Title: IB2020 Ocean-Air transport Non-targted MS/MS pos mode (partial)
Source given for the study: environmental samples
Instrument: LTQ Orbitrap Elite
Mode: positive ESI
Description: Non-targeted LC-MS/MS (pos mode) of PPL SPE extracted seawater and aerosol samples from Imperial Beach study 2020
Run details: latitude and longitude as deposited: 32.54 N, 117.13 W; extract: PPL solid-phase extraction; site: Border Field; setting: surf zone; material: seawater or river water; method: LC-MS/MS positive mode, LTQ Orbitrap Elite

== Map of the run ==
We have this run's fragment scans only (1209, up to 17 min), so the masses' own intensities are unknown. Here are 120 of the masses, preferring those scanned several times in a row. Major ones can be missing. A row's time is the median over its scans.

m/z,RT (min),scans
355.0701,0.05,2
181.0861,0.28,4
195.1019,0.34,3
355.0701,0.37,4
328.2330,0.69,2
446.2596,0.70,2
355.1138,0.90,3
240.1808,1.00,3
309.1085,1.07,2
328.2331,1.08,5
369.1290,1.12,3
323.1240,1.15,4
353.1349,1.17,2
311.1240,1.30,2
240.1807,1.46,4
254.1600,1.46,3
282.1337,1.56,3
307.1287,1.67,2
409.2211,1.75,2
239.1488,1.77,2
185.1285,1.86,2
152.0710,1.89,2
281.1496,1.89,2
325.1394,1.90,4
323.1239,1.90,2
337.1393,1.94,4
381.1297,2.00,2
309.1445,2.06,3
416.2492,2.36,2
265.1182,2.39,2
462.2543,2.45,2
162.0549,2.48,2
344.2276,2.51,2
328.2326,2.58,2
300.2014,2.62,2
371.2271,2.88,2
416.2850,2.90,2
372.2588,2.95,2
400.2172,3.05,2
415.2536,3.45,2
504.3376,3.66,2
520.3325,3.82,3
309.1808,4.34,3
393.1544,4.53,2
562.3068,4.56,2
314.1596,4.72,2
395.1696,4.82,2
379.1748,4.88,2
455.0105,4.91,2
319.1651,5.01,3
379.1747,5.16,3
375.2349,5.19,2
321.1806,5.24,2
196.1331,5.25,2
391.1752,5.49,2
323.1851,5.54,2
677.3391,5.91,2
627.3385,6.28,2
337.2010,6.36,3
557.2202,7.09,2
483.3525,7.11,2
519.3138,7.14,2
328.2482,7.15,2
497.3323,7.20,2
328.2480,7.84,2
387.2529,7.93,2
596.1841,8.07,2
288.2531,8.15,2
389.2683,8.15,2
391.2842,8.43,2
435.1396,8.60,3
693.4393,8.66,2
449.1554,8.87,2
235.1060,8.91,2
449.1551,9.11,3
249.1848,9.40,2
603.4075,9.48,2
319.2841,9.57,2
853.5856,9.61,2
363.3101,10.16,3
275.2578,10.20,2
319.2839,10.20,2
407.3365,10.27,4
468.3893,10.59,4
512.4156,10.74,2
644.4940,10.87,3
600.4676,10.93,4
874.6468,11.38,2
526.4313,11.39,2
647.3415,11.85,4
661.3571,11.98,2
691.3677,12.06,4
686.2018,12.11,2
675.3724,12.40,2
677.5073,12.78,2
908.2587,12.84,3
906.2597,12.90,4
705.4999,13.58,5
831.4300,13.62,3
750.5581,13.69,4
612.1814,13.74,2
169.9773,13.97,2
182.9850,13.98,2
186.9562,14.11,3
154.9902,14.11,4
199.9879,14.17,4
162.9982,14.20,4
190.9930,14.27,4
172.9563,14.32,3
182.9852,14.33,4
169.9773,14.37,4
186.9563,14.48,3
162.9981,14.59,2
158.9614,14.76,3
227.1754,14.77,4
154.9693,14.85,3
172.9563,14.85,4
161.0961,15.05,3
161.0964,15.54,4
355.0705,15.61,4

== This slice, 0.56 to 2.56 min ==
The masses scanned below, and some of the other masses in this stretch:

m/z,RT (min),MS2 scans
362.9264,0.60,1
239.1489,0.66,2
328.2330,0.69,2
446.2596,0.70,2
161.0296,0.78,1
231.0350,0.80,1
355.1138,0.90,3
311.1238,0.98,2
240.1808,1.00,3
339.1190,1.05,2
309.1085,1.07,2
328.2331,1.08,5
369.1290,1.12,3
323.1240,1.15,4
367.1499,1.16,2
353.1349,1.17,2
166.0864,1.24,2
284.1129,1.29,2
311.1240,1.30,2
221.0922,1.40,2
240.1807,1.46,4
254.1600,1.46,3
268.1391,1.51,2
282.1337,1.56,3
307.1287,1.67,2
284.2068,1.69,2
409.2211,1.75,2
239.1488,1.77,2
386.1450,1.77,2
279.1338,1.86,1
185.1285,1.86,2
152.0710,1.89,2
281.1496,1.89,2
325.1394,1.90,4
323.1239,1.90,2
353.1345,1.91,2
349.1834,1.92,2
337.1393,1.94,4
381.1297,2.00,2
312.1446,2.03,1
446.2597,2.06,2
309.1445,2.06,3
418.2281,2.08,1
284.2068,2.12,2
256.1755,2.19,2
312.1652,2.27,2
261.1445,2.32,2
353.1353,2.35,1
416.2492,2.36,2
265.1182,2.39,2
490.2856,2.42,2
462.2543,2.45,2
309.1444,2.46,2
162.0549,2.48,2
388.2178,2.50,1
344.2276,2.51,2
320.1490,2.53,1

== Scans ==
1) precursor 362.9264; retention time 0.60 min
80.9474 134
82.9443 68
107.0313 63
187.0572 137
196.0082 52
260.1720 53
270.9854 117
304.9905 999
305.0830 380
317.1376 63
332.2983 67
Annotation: Likely salt cluster ion. A better scan would help confirm this. (p = 0.78)

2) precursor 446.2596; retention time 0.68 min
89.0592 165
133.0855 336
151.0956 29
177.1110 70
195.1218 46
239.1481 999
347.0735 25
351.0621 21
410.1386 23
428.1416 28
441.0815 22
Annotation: Low-mass fragments fit 133.0855 C6H13O3+, 89.0592 C4H9O2+. Often a marker: 133.0855 (polyethylene glycol unit), 89.0592 (polyethylene glycol unit); isomers are possible. Ranked ion formulas (unconfirmed): C18H40NO11+ 0.41.

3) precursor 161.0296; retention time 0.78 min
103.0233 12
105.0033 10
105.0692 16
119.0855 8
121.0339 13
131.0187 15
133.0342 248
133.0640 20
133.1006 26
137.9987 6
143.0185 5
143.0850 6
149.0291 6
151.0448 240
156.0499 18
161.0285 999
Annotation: Reads as magnesium adduct ion (MgC4H9O5+). A better scan would help confirm this. (p = 0.92)

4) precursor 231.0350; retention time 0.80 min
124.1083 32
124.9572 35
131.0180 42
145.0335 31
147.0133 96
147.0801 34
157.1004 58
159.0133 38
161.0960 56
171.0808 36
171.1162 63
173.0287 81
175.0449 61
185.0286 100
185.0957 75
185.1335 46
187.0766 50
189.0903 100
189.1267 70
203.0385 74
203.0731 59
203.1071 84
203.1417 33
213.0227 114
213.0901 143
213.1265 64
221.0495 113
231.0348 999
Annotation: Mass differences fit CO to 203.0385, CH2O2 to 185.0286, C3H2O3 to 145.0335.

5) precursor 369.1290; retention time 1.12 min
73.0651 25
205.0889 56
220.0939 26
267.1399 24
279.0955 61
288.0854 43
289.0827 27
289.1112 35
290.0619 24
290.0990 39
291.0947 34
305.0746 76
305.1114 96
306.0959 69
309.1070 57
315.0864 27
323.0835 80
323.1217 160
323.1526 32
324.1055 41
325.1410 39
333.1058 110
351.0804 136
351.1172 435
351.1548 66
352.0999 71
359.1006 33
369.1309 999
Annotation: Mass differences fit H2O to 351.1172, 2 H2O to 333.1058, CH2O2 to 323.1217, CH2O2 + H2O to 305.1114.

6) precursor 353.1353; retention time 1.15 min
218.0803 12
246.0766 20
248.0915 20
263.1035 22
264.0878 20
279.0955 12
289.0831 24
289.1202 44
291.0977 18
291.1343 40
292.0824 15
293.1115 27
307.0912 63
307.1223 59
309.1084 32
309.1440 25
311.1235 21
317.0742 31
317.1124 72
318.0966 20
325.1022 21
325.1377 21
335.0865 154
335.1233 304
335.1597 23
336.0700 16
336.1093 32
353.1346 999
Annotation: Ion formula probably C16H21N2O7+. (p = 0.85).
Peaks:
- 353.1346 C16H21N2O7+ (precursor)
- 335.1233 C16H19N2O6+ (loss of H2O)
- 325.1377 C15H21N2O6+ (loss of CO)
- 325.1022 C14H17N2O7+ (loss of C2H4)
- 318.0966 C16H16NO6+ (loss of H2O + NH3)
- 317.1124 C16H17N2O5+ (loss of 2 H2O)
- 311.1235 C14H19N2O6+ (loss of C2H2O)
- 309.1440 C15H21N2O5+ (loss of CO2)
- 307.0912 C14H15N2O6+ (loss of C2H6O)
- 293.1115 C14H17N2O5+ (loss of C2H4O2)
- 248.0915 C13H14NO4+ (loss of C3H7NO3)
- 218.0803 C12H12NO3+ (loss of C4H9NO4)

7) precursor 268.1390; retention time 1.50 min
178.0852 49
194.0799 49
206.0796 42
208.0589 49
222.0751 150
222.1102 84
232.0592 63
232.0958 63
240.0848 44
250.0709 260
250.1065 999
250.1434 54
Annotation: Ion formula probably C10H22NO7+. This ion alone may not settle the call.

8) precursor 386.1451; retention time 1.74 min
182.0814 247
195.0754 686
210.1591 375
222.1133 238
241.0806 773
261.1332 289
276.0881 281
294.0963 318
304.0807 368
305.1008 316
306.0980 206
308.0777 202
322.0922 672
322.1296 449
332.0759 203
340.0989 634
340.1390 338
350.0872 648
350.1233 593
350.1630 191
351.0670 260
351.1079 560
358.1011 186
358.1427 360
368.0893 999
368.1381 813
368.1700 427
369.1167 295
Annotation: Mass differences fit NH3 to 369.1167, H2O + NH3 to 351.1079, 2 H2O to 350.1233, CH2O2 to 340.1390.

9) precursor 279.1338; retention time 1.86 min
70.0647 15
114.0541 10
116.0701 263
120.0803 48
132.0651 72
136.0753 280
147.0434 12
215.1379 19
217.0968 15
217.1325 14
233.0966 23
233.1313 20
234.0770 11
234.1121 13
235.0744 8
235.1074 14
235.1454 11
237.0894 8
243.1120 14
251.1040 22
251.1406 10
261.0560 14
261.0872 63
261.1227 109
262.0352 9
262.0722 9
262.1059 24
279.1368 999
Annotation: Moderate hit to tyrosyl-proline, NC(Cc1ccc(O)cc1)C(=O)N1CCCC1C(=O)O; C14H18N2O4 as [M+H]+. The formula is firmer than the structure. Compound class: Organic acids and derivatives / Carboxylic acids and derivatives.
Peaks:
- 262.1059 C14H16NO4+ (loss of NH3)
- 234.1121 C13H16NO3+ (loss of CH3NO)
- 147.0434 C9H7O2+ (loss of C5H12N2O2)
- 136.0753 C8H10NO+ (loss of C6H9NO3)
- 132.0651 C5H10NO3+ (loss of C9H9NO)
- 120.0803 C8H10N+ (loss of C6H9NO4)
- 116.0701 C5H10NO2+ (loss of C9H9NO2)
- 114.0541 C5H8NO2+ (loss of C9H11NO2)
- 70.0647 C4H8N+

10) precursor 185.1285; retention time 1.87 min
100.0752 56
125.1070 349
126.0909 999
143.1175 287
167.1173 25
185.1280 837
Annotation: Ion formula C9H17N2O2+; adduct and structure open. (p = 1.00). Class: Pyrrolidines.
Peaks:
- 185.1280 C9H17N2O2+ (precursor)
- 143.1175 C7H15N2O+ (loss of C2H2O)
- 126.0909 C7H12NO+ (loss of C2H5NO)
- 125.1070 C7H13N2+ (loss of C2H4O2)
- 100.0752 C5H10NO+ (loss of C4H7NO)

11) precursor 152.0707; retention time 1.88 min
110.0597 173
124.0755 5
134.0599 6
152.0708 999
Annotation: Likely Acetaminophen, CC(=O)Nc1ccc(O)cc1 (C8H9NO2, [M+H]+). (p = 0.89).
Ranked candidates for C8H9NO2 [M+H]+:
- Acetaminophen, CC(=O)Nc1ccc(O)cc1 0.89
- not listed 0.11
Peaks:
- 152.0708 C8H10NO2+ (precursor)
- 110.0597 C6H8NO+ (loss of C2H2O)

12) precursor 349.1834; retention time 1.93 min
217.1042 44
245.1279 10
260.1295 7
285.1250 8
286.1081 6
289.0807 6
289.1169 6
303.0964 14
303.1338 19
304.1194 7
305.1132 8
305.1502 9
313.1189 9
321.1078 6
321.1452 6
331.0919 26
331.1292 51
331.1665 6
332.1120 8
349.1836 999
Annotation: Ion formula probably C14H30NaO8+.

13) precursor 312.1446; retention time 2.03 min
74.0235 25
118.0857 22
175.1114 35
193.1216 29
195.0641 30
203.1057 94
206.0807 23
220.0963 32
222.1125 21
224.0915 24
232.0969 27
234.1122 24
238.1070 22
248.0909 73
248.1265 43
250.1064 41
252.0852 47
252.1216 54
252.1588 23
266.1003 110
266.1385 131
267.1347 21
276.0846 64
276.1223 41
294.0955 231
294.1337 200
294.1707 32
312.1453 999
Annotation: Mass differences fit H2O to 294.1337, 2 H2O to 276.1223, CH2O2 to 266.1385. Low-mass fragments fit 118.0857 C5H12NO2+, 74.0235 C2H4NO2+.

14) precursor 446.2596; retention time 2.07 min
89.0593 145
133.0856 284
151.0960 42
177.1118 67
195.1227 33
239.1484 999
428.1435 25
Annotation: Ranked ion formulas (unconfirmed): C18H40NO11+ 0.65. The first would be C18H36O11 as [M+NH4]+. Assuming C18H40NO11+: peaks explained: 239.1484 C10H23O6+, 177.1118 C8H17O4+, 151.0960 C6H15O4+, 133.0856 C6H13O3+, 89.0593 C4H9O2+.

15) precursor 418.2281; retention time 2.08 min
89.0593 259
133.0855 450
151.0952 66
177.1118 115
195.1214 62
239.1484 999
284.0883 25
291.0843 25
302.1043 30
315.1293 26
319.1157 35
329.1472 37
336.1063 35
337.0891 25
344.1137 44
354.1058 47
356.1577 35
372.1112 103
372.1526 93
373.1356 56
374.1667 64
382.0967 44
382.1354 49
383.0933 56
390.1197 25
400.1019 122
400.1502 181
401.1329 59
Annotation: C16H36NO11+; most likely C16H32O11 as [M+NH4]+. No structure assigned. (p = 0.97). Class: Organooxygen compounds.
Ranked candidates for C16H32O11 [M+NH4]+:
- OCCOCCOCCOCCOCCOC1OC(CO)C(O)C(O)C1O (in silico) 0.21
- not listed 0.79
Peaks:
- 239.1484 C10H23O6+ (loss of C6H13NO5)
- 195.1214 C8H19O5+
- 177.1118 C8H17O4+
- 151.0952 C6H15O4+
- 133.0855 C6H13O3+
- 89.0593 C4H9O2+

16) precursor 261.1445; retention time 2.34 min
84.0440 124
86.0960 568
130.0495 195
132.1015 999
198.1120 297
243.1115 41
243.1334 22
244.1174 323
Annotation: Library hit: gamma-Glutamylleucine; C11H20N2O5; [M+H]+; NC(CCC(O)=NC(CC(C)C)C(=O)O)C(=O)O. Regioisomers cannot be ruled out by MS2. Compound class: Organic acids and derivatives > Carboxylic acids and derivatives.
Peaks:
- 244.1174 C11H18NO5+ (loss of NH3)
- 243.1334 C11H19N2O4+ (loss of H2O)
- 198.1120 C10H16NO3+ (loss of CH5NO2)
- 132.1015 C6H14NO2+ (loss of C5H7NO3)
- 130.0495 C5H8NO3+ (loss of C6H13NO2)
- 86.0960 C5H12N+ (loss of C6H9NO5)
- 84.0440 C4H6NO+ (loss of C7H15NO4)

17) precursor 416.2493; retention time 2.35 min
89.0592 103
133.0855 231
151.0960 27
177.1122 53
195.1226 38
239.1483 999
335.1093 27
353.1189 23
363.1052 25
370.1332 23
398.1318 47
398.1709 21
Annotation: C17H38NO10+; most likely C17H34O10 as [M+NH4]+. No structure assigned. (p = 0.73).
Peaks:
- 239.1483 C10H23O6+ (loss of C7H15NO4)
- 177.1122 C8H17O4+
- 133.0855 C6H13O3+
- 89.0592 C4H9O2+

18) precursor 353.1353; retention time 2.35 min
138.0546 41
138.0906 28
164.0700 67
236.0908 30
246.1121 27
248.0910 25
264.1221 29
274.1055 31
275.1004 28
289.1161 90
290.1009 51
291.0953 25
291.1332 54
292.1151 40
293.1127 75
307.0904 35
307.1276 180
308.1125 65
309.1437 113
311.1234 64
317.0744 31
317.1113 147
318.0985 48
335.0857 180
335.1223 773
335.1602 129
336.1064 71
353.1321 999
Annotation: Mass differences fit CO2 to 309.1437. Low-mass fragments fit 138.0546 C7H8NO2+. Ranked ion formulas (unconfirmed): C16H21N2O7+ 0.43.

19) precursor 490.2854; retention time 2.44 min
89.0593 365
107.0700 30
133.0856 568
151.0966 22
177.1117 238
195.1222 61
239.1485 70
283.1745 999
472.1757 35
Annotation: Ion formula probably C20H44NO12+. This spectrum alone may not be enough to confirm it. (p = 0.70).
Peaks:
- 283.1745 C12H27O7+
- 239.1485 C10H23O6+
- 195.1222 C8H19O5+
- 177.1117 C8H17O4+
- 133.0856 C6H13O3+
- 89.0593 C4H9O2+

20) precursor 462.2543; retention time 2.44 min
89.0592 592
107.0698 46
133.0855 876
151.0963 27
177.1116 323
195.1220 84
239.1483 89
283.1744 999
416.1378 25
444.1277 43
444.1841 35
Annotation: C18H40NO12+; most likely C18H36O12 as [M+NH4]+. No structure assigned. (p = 0.98). Class: Organooxygen compounds.
Ranked candidates for C18H36O12 [M+NH4]+:
- OCCOCCOCCOCCOCCOCCOC1OC(CO)C(O)C(O)C1O (in silico) 0.20
- not listed 0.80
Peaks:
- 283.1744 C12H27O7+ (loss of C6H13NO5)
- 239.1483 C10H23O6+
- 195.1220 C8H19O5+
- 177.1116 C8H17O4+
- 133.0855 C6H13O3+
- 107.0698 C4H11O3+
- 89.0592 C4H9O2+

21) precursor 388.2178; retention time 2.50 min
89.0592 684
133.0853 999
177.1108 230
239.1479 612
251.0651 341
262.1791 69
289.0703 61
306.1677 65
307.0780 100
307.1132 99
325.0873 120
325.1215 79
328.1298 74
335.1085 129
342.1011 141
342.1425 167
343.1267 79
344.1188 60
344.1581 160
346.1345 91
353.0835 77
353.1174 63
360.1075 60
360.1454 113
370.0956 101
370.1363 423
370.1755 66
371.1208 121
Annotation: C15H34NO10+; most likely C15H30O10 as [M+NH4]+. No structure assigned. (p = 0.90). Class: Organooxygen compounds. A better scan would help confirm this.
Ranked candidates for C15H30O10 [M+NH4]+:
- OCCOCCOCCOCCOCCOC1OCC(O)C(O)C1O (in silico) 0.15
- OCCOCCOCCOCCOCCOC1OC(CO)C(O)C1O (in silico) 0.03
- not listed 0.82
Peaks:
- 239.1479 C10H23O6+ (loss of C5H11NO4)
- 177.1108 C8H17O4+
- 133.0853 C6H13O3+
- 89.0592 C4H9O2+

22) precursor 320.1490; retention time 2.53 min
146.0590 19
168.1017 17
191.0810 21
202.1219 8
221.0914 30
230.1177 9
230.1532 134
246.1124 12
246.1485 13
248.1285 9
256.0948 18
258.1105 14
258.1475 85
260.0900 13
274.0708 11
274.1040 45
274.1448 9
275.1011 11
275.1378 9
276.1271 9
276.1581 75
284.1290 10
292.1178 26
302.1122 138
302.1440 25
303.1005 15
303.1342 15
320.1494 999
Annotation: Ion formula C17H22NO5+; adduct and structure open. (p = 0.98).
Peaks:
- 320.1494 C17H22NO5+ (precursor)
- 292.1178 C15H18NO5+ (loss of C2H4)
- 276.1581 C16H22NO3+ (loss of CO2)
- 260.0900 C14H14NO4+ (loss of C3H8O)
- 258.1475 C16H20NO2+ (loss of CH2O3)
- 246.1485 C15H20NO2+ (loss of C2H2O3)
- 246.1124 C14H16NO3+ (loss of C3H6O2)
- 230.1532 C15H20NO+ (loss of C2H2O4)
- 230.1177 C14H16NO2+ (loss of C3H6O3)
- 202.1219 C13H16NO+ (loss of C4H6O4)
- 168.1017 C9H14NO2+ (loss of C8H8O3)
- 146.0590 C9H8NO+ (loss of C8H14O4)

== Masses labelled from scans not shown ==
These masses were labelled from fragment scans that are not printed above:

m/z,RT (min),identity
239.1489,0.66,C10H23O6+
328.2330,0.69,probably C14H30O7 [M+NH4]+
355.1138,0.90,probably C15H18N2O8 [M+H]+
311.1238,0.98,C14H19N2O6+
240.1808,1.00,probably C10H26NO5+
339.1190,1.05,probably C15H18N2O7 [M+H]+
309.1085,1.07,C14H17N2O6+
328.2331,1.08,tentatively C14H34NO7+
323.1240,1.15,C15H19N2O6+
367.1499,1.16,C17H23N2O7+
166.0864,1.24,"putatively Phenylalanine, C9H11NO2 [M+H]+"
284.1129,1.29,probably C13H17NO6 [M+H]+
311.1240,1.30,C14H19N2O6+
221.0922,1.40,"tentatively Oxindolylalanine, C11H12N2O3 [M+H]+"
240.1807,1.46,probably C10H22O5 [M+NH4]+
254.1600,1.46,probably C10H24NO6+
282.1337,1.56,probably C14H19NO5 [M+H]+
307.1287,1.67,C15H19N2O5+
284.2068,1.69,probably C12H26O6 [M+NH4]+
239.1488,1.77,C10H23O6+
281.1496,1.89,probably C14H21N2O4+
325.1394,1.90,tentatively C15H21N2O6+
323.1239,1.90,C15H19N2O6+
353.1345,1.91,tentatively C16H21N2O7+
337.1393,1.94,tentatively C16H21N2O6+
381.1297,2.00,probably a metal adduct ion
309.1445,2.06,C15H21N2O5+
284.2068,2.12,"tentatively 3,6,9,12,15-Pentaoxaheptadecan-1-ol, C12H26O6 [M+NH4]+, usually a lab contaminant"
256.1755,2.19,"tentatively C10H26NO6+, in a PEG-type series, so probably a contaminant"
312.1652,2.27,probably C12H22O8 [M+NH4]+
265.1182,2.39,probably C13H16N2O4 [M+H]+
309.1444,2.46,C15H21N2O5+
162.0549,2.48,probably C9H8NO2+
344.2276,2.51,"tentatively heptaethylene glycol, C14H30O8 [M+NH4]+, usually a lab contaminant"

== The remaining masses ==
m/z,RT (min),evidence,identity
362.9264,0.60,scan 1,probably a salt cluster ion
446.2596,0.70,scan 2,unknown
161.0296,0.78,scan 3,probably a magnesium adduct ion
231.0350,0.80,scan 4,unknown
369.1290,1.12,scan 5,unknown
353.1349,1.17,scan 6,tentatively C16H21N2O7+
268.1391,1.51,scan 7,tentatively C10H22NO7+
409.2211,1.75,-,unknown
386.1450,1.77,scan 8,unknown
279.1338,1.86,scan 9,"tentatively tyrosyl-proline or an isomer, C14H18N2O4 [M+H]+"
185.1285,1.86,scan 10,C9H17N2O2+
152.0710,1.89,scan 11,"likely Acetaminophen, C8H9NO2 [M+H]+"
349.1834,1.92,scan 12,tentatively C14H30NaO8+
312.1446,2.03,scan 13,unknown
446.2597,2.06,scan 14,unknown
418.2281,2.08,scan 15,probably C16H32O11 [M+NH4]+
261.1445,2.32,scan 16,"putatively gamma-Glutamylleucine or an isomer, C11H20N2O5 [M+H]+"
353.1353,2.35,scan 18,unknown
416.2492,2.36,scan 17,probably C17H34O10 [M+NH4]+
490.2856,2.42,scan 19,tentatively C20H44NO12+
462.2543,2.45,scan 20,probably C18H36O12 [M+NH4]+
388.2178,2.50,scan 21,probably C15H30O10 [M+NH4]+
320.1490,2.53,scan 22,C17H22NO5+